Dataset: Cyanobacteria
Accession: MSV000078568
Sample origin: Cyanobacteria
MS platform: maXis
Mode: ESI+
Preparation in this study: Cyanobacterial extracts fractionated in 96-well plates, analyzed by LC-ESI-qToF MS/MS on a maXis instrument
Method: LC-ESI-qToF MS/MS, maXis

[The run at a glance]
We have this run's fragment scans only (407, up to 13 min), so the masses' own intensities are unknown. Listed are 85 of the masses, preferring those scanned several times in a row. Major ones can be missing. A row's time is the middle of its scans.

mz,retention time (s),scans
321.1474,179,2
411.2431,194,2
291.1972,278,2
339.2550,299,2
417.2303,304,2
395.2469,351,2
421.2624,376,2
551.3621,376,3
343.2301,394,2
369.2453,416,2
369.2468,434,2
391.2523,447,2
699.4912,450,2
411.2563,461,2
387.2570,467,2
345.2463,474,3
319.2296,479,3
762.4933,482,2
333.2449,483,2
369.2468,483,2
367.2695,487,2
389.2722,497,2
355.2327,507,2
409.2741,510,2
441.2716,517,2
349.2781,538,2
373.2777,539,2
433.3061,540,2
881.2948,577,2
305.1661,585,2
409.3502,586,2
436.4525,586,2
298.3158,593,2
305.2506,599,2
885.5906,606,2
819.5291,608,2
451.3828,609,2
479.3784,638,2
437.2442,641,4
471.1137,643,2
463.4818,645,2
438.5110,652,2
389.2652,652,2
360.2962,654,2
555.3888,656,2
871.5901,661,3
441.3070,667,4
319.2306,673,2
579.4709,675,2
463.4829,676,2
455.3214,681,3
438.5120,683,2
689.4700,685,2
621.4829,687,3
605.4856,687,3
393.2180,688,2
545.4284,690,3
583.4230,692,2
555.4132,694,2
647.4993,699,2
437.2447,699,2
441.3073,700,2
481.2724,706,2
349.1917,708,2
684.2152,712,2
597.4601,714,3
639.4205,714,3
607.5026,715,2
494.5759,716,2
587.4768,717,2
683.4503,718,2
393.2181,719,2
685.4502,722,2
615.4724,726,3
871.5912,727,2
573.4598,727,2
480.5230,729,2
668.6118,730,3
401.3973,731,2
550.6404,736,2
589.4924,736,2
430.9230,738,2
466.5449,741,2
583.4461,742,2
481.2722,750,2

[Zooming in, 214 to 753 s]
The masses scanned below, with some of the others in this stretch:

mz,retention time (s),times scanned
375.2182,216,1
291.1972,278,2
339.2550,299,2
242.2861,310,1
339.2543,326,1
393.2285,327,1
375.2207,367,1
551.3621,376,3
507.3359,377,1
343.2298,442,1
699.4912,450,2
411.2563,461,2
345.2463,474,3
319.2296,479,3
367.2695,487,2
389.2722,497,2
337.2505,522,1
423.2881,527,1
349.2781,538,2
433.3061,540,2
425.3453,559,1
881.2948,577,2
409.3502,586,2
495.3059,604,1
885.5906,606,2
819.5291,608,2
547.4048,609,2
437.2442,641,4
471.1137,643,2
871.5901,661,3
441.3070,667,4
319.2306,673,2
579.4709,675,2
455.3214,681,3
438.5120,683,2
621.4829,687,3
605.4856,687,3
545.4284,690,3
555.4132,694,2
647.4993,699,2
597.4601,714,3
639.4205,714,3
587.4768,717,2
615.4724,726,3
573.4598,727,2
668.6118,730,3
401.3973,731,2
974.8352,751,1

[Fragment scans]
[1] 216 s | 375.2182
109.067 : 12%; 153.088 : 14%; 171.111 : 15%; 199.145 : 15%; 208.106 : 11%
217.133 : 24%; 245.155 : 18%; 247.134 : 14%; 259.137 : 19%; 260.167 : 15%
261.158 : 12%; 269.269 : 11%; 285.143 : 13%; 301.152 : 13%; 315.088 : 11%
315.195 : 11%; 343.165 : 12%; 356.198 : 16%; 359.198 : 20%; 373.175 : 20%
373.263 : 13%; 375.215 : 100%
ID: Tentative composition C22H31O5+. A better scan would help confirm this. Some main peaks are unassigned, so the spectrum may be mixed.

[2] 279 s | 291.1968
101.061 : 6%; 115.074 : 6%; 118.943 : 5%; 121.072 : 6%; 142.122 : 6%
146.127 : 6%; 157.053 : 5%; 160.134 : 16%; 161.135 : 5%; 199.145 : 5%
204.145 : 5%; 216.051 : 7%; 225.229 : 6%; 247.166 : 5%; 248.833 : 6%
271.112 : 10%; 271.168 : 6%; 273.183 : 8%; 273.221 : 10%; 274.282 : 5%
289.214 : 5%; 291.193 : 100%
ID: Tentative composition C18H27O3+. A better scan would help confirm this.

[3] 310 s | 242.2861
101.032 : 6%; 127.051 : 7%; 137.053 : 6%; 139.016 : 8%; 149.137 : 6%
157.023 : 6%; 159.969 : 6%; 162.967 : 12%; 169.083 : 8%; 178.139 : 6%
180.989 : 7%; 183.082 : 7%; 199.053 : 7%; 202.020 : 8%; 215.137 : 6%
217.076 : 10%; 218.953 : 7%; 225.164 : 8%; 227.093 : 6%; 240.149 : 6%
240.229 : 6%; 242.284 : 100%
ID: Tentative composition C16H36N+. A better scan would help confirm this.

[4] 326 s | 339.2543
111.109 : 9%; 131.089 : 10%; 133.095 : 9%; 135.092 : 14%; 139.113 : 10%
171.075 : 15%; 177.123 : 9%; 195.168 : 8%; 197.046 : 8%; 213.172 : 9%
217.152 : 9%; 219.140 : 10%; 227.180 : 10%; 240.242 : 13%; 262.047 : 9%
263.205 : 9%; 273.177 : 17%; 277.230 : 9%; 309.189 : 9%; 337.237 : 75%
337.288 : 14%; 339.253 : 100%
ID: Ion formula C20H35O4+; adduct and structure open. A better scan would help confirm this.

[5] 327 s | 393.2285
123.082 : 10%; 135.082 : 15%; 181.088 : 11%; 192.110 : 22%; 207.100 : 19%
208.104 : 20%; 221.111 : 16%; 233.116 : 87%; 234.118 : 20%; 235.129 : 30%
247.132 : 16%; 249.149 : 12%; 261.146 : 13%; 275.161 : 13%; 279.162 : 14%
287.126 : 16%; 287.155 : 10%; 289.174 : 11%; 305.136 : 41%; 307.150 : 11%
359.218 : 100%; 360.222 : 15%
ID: Tentative composition C20H34NaO6+. A better scan would help confirm this.
Peak assignments: 305.136 C15H22NaO5+ (C5H12O lost) | 289.174 C16H26NaO3+ (C4H8O3 lost) | 279.162 C16H23O4+ | 275.161 C15H24NaO3+ (C5H10O3 lost) | 261.146 C14H22NaO3+ (C6H12O3 lost) | 247.132 C13H20NaO3+ (C7H14O3 lost) | 235.129 C12H20NaO3+ (C8H14O3 lost) | 233.116 C12H18NaO3+ (C8H16O3 lost) | 135.082 C9H11O+ | 123.082 C8H11O+

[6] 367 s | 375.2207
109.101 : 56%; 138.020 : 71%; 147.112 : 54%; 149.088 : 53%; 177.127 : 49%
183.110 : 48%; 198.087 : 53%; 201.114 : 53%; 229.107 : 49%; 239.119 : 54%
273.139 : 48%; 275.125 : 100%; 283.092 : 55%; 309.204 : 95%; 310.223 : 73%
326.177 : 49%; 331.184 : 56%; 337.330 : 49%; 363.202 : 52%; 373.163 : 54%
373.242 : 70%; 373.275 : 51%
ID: Tentative composition C22H31O5+. A better scan would help confirm this.

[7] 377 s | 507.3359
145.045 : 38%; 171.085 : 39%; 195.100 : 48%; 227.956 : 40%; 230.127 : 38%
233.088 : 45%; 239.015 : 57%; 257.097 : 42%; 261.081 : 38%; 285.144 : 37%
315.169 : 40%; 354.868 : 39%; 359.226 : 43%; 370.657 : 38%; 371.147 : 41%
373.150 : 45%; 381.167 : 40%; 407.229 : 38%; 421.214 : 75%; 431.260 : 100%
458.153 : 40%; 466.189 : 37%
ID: Tentative composition C29H47O7+. A better scan would help confirm this.

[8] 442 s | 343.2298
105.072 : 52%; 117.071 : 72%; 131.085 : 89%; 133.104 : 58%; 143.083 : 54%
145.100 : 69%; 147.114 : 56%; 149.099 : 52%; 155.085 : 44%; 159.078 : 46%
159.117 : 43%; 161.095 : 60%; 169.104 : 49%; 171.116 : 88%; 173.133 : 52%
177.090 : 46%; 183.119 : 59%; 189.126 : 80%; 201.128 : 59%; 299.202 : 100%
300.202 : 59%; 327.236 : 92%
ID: Tentative composition C22H31O3+.
Peak assignments: 299.202 C20H27O2+ (C2H4O lost) | 201.128 C14H17O+ (C8H14O2 lost) | 189.126 C13H17O+ (C9H14O2 lost) | 183.119 C14H15+ (C8H16O3 lost) | 177.090 C11H13O2+ (C11H18O lost) | 173.133 C13H17+ (C9H14O3 lost) | 171.116 C13H15+ (C9H16O3 lost) | 161.095 C11H13O+ (C11H18O2 lost) | 159.117 C12H15+ (C10H16O3 lost) | 155.085 C12H11+ (C10H20O3 lost) | 145.100 C11H13+ (C11H18O3 lost) | 131.085 C10H11+ | 117.071 C9H9+

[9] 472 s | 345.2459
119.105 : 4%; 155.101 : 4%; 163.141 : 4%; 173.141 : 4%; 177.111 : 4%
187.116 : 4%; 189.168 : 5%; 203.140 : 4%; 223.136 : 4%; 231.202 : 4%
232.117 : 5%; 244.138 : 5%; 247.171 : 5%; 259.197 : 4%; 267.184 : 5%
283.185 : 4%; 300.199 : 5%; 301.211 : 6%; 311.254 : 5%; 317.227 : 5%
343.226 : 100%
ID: Tentative composition C22H33O3+. A better scan would help confirm this.

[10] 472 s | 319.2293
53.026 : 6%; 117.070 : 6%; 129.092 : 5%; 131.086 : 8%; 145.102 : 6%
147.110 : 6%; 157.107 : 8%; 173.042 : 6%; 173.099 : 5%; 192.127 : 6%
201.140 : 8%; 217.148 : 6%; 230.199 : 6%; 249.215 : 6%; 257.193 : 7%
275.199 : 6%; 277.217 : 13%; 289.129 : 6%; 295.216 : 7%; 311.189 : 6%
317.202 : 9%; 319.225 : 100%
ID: Tentative composition C20H31O3+. A better scan would help confirm this.

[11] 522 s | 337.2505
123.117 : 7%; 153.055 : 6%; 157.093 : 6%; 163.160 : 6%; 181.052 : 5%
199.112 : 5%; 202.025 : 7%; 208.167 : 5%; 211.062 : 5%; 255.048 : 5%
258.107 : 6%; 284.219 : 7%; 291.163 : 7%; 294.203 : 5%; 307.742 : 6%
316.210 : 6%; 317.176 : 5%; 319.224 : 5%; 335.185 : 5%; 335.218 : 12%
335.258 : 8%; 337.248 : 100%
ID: Tentative composition C22H34NaO+. This ion alone may not settle the call.

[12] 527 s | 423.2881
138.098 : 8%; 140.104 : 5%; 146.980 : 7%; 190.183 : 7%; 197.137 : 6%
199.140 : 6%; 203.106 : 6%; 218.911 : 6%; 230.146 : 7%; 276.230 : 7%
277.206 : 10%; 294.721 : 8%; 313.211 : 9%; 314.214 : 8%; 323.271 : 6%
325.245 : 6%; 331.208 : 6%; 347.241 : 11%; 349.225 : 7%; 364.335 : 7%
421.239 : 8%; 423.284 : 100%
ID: Tentative composition C26H40NaO3+. This ion alone may not settle the call.

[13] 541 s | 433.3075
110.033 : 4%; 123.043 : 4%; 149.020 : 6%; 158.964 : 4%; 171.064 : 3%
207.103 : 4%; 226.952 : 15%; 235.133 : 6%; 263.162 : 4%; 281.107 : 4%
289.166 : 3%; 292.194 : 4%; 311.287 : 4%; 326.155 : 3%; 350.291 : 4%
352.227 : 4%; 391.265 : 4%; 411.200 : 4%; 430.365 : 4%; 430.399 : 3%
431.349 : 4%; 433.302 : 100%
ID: Tentative composition C28H42NaO2+. This ion alone may not settle the call.

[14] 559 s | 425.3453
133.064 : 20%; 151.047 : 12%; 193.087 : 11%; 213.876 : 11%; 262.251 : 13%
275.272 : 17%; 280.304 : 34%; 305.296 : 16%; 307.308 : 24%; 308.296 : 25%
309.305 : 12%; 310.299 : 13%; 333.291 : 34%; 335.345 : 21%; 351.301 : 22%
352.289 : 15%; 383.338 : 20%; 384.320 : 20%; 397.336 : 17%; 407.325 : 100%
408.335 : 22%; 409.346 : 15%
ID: Tentative composition C29H45O2+. A better scan would help confirm this. Some main peaks are unassigned, so the spectrum may be mixed.

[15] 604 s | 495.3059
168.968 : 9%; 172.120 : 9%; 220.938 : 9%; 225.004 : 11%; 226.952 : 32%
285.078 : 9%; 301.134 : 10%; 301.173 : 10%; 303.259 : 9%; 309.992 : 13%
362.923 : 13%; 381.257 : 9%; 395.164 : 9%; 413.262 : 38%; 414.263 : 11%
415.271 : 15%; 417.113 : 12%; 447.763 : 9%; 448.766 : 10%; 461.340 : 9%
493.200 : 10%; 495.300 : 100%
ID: Tentative composition C29H45NaO3P+. This ion alone may not settle the call.

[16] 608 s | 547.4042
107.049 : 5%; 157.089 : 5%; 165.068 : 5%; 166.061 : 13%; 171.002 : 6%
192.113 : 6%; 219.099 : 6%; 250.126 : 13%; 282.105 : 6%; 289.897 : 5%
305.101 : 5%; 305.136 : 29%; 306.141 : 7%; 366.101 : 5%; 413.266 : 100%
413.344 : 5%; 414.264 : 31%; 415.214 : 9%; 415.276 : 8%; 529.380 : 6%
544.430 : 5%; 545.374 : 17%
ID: Ion formula C33H55O6+; adduct and structure open. A better scan would help confirm this. Some main peaks are unassigned, so the spectrum may be mixed.

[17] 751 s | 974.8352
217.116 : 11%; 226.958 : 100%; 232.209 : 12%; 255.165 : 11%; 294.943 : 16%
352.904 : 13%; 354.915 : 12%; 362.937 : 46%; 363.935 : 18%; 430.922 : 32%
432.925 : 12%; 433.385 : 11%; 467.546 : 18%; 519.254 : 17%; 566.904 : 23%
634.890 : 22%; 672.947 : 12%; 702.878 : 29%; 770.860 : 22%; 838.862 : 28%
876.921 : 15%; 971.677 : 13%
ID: Tentative composition C58H113NNaO8+. This ion alone may not settle the call. Some main peaks are unassigned, so the spectrum may be mixed.

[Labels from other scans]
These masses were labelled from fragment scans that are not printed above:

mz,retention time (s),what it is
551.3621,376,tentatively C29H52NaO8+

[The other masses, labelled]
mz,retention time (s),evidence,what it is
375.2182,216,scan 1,tentatively C22H31O5+ (the spectrum may be mixed)
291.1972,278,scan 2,tentatively C18H27O3+
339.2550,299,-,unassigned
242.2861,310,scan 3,tentatively C16H36N+
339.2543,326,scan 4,probably C20H35O4+
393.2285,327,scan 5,tentatively C20H34NaO6+
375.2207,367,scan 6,tentatively C22H31O5+
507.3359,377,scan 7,tentatively C29H47O7+
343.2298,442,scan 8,tentatively C22H31O3+
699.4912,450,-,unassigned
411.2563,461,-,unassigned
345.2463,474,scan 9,tentatively C22H33O3+
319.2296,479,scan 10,tentatively C20H31O3+
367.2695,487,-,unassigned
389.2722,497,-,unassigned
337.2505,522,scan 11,tentatively C22H34NaO+
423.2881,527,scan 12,tentatively C26H40NaO3+
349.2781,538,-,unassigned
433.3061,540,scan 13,tentatively C28H42NaO2+
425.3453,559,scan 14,tentatively C29H45O2+ (the spectrum may be mixed)
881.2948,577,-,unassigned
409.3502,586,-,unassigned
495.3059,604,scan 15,tentatively C29H45NaO3P+
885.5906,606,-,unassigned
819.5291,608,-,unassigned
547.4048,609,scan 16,probably C33H55O6+ (the spectrum may be mixed)
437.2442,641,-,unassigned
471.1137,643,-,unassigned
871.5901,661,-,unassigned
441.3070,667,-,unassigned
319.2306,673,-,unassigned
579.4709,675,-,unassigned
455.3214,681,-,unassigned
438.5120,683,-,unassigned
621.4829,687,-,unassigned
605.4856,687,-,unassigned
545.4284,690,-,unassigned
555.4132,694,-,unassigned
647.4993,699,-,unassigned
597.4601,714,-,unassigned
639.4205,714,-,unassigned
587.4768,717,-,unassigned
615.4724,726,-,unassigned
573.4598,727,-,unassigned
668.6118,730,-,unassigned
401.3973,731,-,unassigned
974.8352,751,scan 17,tentatively C58H113NNaO8+ (the spectrum may be mixed)